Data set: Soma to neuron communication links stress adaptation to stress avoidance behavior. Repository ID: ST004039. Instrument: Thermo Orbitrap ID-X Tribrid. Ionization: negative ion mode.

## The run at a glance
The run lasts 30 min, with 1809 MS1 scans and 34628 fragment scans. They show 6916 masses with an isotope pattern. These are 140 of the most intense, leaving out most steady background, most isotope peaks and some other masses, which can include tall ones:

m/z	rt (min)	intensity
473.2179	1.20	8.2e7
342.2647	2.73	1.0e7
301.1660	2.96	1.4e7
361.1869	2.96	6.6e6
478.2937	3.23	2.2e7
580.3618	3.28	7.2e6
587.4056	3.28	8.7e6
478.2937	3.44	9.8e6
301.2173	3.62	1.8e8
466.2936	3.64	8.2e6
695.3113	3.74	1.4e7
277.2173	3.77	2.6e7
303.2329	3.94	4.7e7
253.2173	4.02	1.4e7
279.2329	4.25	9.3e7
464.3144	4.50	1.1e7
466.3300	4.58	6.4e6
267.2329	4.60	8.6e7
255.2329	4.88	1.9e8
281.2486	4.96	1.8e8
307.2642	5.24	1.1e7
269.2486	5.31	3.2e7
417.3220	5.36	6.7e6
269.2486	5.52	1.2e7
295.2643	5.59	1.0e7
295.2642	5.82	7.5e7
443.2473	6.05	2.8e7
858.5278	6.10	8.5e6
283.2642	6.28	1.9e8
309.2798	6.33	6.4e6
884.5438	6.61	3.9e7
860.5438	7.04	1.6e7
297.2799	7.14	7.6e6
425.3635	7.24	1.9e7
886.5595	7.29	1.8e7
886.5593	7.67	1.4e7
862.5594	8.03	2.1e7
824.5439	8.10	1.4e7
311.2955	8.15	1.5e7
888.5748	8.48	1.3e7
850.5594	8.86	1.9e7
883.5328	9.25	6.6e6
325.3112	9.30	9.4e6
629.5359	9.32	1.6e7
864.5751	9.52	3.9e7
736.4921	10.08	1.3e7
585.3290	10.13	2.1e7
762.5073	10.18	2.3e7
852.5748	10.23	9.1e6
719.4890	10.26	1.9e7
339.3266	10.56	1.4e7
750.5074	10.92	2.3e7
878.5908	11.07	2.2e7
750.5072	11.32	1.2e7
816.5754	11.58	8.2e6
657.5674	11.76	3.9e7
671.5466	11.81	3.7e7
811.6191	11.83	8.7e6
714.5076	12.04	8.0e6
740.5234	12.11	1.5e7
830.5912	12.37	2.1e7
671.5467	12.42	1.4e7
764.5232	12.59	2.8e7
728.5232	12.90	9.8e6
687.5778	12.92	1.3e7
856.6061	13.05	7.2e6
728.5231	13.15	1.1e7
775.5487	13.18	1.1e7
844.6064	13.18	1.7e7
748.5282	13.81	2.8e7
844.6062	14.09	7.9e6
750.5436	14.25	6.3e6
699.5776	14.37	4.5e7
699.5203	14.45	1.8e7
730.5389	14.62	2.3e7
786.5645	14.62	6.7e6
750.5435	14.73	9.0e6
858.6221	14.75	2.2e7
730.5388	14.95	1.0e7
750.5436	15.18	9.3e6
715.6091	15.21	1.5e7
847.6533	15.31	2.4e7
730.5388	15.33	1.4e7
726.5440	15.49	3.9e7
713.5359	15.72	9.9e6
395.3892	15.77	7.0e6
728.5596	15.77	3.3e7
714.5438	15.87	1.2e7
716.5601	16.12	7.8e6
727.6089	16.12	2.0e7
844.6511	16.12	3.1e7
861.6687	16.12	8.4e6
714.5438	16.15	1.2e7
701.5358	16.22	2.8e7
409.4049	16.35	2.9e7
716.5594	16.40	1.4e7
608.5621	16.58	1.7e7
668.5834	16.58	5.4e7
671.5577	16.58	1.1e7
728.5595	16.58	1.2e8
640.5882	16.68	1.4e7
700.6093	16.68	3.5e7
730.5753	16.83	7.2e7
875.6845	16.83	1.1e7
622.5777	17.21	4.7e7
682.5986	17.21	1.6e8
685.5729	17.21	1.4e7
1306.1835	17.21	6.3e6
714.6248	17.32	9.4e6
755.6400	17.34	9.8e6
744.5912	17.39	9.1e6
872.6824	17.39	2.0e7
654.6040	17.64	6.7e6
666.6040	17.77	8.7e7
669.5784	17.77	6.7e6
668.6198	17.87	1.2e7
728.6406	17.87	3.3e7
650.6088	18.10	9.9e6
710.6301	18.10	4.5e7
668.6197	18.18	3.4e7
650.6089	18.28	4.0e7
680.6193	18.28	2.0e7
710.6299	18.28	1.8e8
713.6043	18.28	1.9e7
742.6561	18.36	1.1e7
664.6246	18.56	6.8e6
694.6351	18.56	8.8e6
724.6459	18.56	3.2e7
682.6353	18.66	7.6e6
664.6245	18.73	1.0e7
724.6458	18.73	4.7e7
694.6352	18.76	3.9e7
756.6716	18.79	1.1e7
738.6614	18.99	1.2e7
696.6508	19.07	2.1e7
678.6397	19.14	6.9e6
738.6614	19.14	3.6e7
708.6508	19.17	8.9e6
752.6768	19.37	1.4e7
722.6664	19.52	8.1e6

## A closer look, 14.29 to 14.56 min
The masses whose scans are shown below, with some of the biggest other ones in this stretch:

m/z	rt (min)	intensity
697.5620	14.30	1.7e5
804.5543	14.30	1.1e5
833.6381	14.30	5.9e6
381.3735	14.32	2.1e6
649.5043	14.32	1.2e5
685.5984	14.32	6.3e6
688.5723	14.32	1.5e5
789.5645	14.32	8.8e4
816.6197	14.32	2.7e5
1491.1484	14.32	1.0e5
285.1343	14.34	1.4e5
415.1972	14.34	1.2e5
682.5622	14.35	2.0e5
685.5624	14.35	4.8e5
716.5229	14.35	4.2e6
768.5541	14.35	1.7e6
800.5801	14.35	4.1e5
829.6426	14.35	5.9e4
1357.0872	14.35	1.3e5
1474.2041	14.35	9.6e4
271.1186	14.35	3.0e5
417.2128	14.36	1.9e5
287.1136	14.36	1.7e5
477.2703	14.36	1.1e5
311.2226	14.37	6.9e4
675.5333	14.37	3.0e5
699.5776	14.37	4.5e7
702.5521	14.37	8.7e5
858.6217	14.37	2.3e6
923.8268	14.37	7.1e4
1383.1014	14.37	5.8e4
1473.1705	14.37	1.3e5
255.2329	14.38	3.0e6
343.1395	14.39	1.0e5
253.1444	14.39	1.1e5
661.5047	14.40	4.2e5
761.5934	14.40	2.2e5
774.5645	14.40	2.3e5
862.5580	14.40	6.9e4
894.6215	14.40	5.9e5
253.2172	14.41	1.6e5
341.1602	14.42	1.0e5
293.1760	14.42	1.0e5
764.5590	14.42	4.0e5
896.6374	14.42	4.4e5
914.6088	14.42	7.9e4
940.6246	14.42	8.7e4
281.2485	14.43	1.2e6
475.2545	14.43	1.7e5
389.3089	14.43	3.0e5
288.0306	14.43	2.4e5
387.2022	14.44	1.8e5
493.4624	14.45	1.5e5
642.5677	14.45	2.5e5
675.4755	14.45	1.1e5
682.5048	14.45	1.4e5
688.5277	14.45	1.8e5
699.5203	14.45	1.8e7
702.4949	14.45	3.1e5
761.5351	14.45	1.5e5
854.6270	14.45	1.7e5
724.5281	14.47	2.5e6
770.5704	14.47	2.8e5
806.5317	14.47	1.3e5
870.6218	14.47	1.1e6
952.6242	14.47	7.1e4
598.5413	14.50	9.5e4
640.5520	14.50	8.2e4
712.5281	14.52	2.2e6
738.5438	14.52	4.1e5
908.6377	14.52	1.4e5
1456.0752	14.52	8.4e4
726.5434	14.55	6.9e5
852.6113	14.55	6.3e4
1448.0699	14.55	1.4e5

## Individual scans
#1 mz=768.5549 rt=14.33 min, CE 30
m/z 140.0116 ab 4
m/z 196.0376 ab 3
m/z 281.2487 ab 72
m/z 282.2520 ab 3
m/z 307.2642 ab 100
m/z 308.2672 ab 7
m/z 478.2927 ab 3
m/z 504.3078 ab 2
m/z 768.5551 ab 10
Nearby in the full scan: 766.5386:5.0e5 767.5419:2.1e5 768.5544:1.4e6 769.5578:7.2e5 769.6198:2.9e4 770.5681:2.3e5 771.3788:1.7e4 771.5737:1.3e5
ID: The fragments point to phosphatidylethanolamine: PE 18:1_20:2, C43H80NO8P, [M-H]-.
Peaks:
768.5551 C43H79NO8P- (precursor)
307.2642 C20H35O2-
281.2487 C18H33O2-
140.0116 C2H7NO4P-

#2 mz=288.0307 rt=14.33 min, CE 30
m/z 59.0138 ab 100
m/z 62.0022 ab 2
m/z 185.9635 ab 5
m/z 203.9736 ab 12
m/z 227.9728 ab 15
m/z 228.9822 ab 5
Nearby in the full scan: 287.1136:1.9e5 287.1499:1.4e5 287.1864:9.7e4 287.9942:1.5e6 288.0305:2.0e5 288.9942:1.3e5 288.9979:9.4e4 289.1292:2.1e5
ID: Ranked ion formulas (unconfirmed): C11H12Cl2N3O2-, score 0.17. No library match. The spectrum may be mixed.

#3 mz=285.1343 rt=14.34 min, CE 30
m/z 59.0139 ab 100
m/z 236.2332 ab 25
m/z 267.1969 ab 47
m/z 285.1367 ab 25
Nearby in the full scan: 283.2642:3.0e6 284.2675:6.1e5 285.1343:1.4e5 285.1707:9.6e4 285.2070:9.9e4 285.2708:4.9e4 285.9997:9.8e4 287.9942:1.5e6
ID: Best ion formula, uncertain: C14H21O6-. Confidence 0.51. The spectrum may be mixed.
Peaks:
285.1367 C14H21O6- (precursor)
59.0139 C2H3O2-

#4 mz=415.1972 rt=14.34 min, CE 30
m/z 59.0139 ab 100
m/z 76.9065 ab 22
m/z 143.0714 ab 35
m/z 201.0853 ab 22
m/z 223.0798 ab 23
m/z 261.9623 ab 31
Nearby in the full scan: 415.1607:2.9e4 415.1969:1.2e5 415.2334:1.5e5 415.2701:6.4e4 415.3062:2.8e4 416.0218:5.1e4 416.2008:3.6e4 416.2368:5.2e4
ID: Ion formula C20H31O9-; adduct and structure open. This scan alone may not settle the call. Confidence 0.94. The spectrum may be mixed.
Peaks:
143.0714 C7H11O3-
59.0139 C2H3O2-

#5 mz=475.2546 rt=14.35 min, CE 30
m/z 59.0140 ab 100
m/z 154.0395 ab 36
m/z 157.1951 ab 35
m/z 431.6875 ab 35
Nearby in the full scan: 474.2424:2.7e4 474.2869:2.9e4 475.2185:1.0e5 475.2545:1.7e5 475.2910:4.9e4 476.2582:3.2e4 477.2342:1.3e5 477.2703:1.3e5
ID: Ion formula C23H39O10-; adduct and structure open. This scan alone may not settle the call.

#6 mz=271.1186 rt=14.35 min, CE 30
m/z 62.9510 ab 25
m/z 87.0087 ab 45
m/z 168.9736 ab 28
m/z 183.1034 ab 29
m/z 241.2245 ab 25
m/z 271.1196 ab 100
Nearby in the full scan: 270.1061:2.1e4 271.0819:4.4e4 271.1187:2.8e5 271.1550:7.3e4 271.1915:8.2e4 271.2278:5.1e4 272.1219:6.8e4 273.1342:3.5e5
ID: Best ion formula, uncertain: C13H19O6-. This scan alone may not settle the call.

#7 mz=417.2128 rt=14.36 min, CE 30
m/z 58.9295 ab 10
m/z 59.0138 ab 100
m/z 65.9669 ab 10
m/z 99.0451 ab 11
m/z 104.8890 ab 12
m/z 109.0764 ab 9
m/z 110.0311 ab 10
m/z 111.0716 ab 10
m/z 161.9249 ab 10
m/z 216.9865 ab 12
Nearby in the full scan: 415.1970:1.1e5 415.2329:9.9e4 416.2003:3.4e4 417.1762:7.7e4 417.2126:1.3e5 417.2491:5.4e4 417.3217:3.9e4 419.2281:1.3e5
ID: Ion formula C20H33O9-; adduct and structure open. This scan alone may not settle the call. Confidence 0.96. The spectrum may be mixed.
Peaks:
99.0451 C5H7O2-
59.0138 C2H3O2-

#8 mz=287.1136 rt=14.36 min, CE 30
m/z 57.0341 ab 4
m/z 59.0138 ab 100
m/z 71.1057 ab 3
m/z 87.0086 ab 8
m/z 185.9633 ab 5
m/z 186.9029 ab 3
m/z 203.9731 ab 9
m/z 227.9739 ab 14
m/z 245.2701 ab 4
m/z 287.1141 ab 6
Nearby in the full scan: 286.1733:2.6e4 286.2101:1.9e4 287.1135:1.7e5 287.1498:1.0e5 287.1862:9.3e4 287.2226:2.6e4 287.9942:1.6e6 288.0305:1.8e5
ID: Best ion formula, uncertain: C13H19O7-. Confidence 0.56. The spectrum may be mixed.
Peaks:
287.1141 C13H19O7- (precursor)
87.0086 C3H3O3-
59.0138 C2H3O2-
57.0341 C3H5O-

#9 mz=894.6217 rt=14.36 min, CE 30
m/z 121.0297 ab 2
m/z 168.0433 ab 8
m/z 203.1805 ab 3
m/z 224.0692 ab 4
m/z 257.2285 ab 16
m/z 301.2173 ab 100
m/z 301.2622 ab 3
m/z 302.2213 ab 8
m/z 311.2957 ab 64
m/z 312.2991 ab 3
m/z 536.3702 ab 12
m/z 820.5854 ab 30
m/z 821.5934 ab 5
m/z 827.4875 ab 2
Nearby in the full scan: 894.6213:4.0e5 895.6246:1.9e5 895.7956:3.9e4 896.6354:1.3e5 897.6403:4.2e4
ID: Level 3: PC 20:0_20:5 | C48H86NO8P | [M+CH3COO]-.
Peaks:
820.5854 C47H83NO8P- (C3H6O2 lost)
311.2957 C20H39O2-
301.2173 C20H29O2-
168.0433 C4H11NO4P-

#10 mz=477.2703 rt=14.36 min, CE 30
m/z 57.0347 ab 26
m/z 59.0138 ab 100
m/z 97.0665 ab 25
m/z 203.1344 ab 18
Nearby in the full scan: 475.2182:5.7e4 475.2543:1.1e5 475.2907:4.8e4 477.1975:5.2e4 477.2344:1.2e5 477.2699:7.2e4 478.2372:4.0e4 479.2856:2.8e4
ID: Best ion formula, uncertain: C23H41O10-. Another ion of the same compound would help confirm this. Confidence 0.88. The spectrum may be mixed.
Peaks:
97.0665 C6H9O-
59.0138 C2H3O2-
57.0347 C3H5O-

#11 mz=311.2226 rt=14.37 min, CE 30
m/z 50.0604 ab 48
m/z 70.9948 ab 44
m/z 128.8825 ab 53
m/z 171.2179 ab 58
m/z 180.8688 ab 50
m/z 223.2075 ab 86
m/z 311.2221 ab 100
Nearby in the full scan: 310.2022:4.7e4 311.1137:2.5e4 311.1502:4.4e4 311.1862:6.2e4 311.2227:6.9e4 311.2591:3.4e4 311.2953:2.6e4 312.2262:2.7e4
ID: Best ion formula, uncertain: C18H31O4-. The spectrum may be mixed.

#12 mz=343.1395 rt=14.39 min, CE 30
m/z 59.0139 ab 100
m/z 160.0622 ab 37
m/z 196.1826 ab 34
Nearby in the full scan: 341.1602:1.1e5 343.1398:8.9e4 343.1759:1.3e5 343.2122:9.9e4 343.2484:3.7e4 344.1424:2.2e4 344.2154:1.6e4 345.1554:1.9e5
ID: Best ion formula, uncertain: C16H23O8-. Confidence 0.64. The spectrum may be mixed.
Peaks:
59.0139 C2H3O2-

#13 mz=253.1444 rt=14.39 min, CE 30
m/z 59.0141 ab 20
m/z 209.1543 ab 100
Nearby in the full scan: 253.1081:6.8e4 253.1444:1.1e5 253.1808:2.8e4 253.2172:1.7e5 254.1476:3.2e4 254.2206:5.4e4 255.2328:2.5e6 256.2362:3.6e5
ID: Likely formula C14H22O4 ([M-H]-, ion C14H21O4-). Confidence 0.85. The spectrum may be mixed.
Possible structures for C14H22O4 [M-H]- (probability):
C=C1C(=O)OC(CCCCCCCC)C1C(=O)O (0.14)
other (0.86)
Peaks:
209.1543 C13H21O2- (CO2 lost)
59.0141 C2H3O2-

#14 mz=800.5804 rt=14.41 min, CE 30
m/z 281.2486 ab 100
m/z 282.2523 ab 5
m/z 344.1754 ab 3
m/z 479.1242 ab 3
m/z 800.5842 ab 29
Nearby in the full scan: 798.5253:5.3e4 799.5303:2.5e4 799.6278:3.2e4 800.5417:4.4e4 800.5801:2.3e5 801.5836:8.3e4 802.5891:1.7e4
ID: Best ion formula, uncertain: C44H83NO9P-. Confidence 0.72. Class: Glycerophospholipids.
Peaks:
800.5842 C44H83NO9P- (precursor)
281.2486 C18H33O2-

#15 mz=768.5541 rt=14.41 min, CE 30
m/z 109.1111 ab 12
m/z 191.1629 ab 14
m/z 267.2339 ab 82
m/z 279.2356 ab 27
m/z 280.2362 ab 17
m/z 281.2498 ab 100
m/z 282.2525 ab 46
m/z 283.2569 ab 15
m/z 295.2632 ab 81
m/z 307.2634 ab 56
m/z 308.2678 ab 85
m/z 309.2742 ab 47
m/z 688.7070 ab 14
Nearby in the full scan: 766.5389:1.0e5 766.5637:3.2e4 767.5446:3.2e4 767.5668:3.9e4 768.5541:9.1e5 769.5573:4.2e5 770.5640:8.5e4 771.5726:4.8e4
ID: Best ion formula, uncertain: C43H79NO8P-. This scan alone may not settle the call.

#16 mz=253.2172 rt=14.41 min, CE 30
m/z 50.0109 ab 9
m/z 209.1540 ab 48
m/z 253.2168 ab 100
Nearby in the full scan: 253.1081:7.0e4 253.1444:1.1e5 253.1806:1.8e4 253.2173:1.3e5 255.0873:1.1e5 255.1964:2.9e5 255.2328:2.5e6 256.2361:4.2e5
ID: Ion formula C16H29O2-; adduct and structure open. This scan alone may not settle the call. Confidence 0.98. The spectrum may be mixed.
Peaks:
253.2168 C16H29O2- (precursor)
209.1540 C13H21O2- (C3H8 lost)

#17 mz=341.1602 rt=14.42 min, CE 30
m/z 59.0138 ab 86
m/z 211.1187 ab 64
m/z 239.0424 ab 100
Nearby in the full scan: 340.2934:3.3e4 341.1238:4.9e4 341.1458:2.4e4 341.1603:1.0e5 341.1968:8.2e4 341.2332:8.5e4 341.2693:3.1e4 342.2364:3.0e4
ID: Best ion formula, uncertain: C17H25O7-. This scan alone may not settle the call. Confidence 0.81. The spectrum may be mixed.
Peaks:
211.1187 C8H19O6-
59.0138 C2H3O2-

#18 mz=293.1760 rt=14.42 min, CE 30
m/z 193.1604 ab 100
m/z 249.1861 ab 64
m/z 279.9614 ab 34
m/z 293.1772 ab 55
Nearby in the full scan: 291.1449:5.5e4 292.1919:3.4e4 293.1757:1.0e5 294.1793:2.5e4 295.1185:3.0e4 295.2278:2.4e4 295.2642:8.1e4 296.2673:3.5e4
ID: Best ion formula, uncertain: C17H25O4-. Confidence 0.85.
Peaks:
293.1772 C17H25O4- (precursor)
249.1861 C16H25O2- (CO2 lost)
193.1604 C13H21O-

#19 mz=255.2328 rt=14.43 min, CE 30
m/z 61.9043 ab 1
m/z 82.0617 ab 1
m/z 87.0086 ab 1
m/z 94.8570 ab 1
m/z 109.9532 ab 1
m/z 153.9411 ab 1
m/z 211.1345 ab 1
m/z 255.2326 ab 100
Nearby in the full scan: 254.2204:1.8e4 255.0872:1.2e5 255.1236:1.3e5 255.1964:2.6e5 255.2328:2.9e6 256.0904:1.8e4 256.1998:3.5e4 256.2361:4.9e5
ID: Best ion formula, uncertain: C16H31O2-. Possibly formed in the source.

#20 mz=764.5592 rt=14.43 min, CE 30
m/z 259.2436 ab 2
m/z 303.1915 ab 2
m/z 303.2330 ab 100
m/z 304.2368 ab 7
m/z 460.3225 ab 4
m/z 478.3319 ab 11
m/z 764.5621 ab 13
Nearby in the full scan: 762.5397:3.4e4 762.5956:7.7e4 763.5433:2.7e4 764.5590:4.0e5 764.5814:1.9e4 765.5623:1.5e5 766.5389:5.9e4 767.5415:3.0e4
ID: Likely formula C44H80NO7P ([M-H]-, ion C44H79NO7P-). Confidence 1.00. Class: Glycerophospholipids.
Peaks:
764.5621 C44H79NO7P- (precursor)
303.2330 C20H31O2-

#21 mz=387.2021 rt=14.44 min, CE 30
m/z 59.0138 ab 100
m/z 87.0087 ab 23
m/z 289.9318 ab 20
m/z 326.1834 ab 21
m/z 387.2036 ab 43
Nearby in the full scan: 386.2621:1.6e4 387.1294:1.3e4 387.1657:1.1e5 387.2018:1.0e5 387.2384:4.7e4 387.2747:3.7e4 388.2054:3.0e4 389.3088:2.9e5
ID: Best ion formula, uncertain: C19H31O8-. Confidence 0.89. The spectrum may be mixed.
Peaks:
387.2036 C19H31O8- (precursor)
87.0087 C3H3O3-
59.0138 C2H3O2-

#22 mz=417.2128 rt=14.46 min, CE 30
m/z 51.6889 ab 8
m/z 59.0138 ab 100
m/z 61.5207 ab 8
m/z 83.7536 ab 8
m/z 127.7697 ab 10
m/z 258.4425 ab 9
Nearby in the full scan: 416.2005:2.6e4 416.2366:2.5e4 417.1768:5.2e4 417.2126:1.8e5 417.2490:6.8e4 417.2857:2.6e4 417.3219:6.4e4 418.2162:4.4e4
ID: Ion formula C20H33O9-; adduct and structure open. This scan alone may not settle the call. Confidence 0.95. The spectrum may be mixed.
Peaks:
59.0138 C2H3O2-

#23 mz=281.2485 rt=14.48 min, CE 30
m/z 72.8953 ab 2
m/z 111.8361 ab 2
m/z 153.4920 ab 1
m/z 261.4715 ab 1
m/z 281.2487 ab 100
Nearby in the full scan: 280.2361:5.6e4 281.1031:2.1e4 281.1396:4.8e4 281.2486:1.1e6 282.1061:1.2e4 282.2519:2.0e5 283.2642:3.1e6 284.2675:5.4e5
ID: Ion formula C18H33O2-; adduct and structure open. Possibly formed in the source.

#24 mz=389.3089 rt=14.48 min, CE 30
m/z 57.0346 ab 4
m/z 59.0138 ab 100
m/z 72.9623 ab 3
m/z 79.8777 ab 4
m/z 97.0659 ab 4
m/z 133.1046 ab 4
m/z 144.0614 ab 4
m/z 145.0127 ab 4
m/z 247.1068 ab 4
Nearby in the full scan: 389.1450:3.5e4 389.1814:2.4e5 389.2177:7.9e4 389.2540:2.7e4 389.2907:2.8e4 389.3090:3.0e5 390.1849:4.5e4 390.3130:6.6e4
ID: Ranked ion formulas (unconfirmed): C22H45O3S-, score 0.55. If right, neutral C22H46O3S, [M-H]-. If C22H45O3S-: peaks explained: 97.0659 C6H9O-, 59.0138 C2H3O2-, 57.0346 C3H5O-. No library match. The spectrum may be mixed.

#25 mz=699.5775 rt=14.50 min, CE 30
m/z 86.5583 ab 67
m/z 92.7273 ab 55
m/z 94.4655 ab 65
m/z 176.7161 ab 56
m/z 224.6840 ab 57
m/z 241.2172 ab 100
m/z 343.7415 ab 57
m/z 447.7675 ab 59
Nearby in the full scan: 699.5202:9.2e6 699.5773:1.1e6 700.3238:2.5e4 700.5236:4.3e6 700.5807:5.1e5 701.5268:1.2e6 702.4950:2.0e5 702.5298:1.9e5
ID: Likely inorganic or metal-containing ion. This scan alone may not settle the call. Confidence 0.78. The spectrum may be mixed.

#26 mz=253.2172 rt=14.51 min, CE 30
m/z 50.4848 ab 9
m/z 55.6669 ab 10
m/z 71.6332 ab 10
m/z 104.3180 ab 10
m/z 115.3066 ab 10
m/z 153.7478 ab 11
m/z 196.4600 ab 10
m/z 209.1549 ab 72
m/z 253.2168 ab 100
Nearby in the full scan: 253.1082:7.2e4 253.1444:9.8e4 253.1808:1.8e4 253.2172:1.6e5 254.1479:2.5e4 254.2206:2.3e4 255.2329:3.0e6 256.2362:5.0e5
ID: Likely formula C16H30O2 ([M-H]-, ion C16H29O2-). This scan alone may not settle the call. Confidence 0.72. The spectrum may be mixed.
Peaks:
253.2168 C16H29O2- (precursor)
209.1549 C13H21O2- (C3H8 lost)

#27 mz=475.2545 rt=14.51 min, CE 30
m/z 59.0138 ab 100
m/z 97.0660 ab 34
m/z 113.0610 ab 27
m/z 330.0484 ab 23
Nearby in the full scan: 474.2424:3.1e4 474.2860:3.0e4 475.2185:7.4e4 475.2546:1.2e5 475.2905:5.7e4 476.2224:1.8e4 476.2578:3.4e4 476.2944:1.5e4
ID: Best ion formula, uncertain: C23H39O10-. Confidence 0.72. The spectrum may be mixed.
Peaks:
113.0610 C6H9O2-
97.0660 C6H9O-
59.0138 C2H3O2-

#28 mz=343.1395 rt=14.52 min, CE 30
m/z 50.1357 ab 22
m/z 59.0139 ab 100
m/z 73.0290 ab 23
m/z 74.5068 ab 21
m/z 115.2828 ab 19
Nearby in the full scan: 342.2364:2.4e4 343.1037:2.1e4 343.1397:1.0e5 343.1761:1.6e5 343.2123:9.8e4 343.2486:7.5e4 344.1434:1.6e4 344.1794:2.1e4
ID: Best ion formula, uncertain: C16H23O8-. This scan alone may not settle the call. Confidence 0.88. The spectrum may be mixed.
Peaks:
73.0290 C3H5O2-
59.0139 C2H3O2-

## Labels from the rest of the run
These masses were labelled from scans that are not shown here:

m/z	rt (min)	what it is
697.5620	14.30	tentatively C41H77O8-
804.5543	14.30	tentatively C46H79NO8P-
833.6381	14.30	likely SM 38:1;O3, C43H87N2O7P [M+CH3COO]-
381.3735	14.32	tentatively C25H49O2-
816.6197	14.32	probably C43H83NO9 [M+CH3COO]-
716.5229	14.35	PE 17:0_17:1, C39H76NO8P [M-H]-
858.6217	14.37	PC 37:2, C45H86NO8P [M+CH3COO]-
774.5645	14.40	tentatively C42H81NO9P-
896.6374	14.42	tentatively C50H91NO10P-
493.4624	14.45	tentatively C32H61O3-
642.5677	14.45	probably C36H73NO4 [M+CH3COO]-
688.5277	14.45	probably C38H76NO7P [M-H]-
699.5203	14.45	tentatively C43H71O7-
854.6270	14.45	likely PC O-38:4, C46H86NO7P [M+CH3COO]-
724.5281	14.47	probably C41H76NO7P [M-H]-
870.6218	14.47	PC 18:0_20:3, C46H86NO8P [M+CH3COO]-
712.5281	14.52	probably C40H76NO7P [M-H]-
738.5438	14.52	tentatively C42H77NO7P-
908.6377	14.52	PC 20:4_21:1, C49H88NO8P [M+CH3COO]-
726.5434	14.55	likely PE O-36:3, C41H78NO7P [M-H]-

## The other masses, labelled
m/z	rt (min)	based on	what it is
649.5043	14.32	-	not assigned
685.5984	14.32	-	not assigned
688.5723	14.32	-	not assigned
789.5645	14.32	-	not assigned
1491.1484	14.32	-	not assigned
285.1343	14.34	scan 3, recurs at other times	tentatively C14H21O6- (the spectrum may be mixed) (perhaps background, or a peak's tail)
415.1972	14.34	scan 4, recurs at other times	probably C20H31O9- (the spectrum may be mixed) (perhaps background, or a peak's tail)
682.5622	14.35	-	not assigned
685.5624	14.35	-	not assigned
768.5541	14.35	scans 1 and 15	PE 18:1_20:2, C43H80NO8P [M-H]-
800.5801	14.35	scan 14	tentatively C44H83NO9P-
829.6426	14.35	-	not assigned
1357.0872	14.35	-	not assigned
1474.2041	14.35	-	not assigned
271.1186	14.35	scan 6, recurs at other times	tentatively C13H19O6- (perhaps background, or a peak's tail)
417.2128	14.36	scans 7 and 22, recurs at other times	probably C20H33O9- (the spectrum may be mixed) (perhaps background, or a peak's tail)
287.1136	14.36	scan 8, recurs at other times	tentatively C13H19O7- (the spectrum may be mixed) (perhaps background, or a peak's tail)
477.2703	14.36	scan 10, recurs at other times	tentatively C23H41O10- (the spectrum may be mixed) (perhaps background, or a peak's tail)
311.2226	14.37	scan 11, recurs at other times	tentatively C18H31O4- (the spectrum may be mixed) (perhaps background, or a peak's tail)
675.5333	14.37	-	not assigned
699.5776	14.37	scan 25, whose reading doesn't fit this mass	not assigned
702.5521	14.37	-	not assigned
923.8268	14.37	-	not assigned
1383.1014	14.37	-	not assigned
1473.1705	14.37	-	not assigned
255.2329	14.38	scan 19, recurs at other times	tentatively C16H31O2- (perhaps background, or a peak's tail)
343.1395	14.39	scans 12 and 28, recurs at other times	tentatively C16H23O8- (the spectrum may be mixed) (perhaps background, or a peak's tail)
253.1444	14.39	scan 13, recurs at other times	probably C14H22O4 [M-H]- (the spectrum may be mixed) (perhaps background, or a peak's tail)
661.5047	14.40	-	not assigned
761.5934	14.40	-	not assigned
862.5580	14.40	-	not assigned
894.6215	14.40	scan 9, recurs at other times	PC 20:0_20:5, C48H86NO8P [M+CH3COO]- (perhaps background, or a peak's tail)
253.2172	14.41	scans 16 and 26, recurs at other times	probably C16H30O2 [M-H]- (the spectrum may be mixed) (perhaps background, or a peak's tail)
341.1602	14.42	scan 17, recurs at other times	tentatively C17H25O7- (the spectrum may be mixed) (perhaps background, or a peak's tail)
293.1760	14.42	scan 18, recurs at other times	tentatively C17H25O4- (perhaps background, or a peak's tail)
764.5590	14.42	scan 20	probably C44H80NO7P [M-H]-
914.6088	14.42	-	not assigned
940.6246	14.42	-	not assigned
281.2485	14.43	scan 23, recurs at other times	probably C18H33O2- (perhaps background, or a peak's tail)
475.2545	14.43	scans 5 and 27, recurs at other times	probably C23H39O10- (perhaps background, or a peak's tail)
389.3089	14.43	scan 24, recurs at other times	not assigned (perhaps background, or a peak's tail)
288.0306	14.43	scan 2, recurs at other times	not assigned (perhaps background, or a peak's tail)
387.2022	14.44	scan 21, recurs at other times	tentatively C19H31O8- (the spectrum may be mixed) (perhaps background, or a peak's tail)
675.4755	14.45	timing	probably [M+Cl]- of the molecule that gives 699.5203 (tentatively C41H68O5)
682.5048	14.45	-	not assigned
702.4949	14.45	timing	probably [M+NO3]- of the molecule that gives 699.5203 (tentatively C41H68O5)
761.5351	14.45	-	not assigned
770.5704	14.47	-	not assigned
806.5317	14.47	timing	probably [M-H+CH3COONa]- of the molecule that gives 724.5281 (C41H76NO7P)
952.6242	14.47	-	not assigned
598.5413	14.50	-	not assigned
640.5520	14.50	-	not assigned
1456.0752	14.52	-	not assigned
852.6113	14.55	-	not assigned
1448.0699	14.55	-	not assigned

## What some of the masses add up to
- At 14.45 min, 3 masses probably come from one molecule, C41H68O5: 699.5203 [M+CH3COO]-, 675.4755 [M+Cl]- and 702.4949 [M+NO3]-.
- At 14.47 min, 2 masses probably come from one molecule, C41H76NO7P: 724.5281 [M-H]- and 806.5317 [M-H+CH3COONa]-.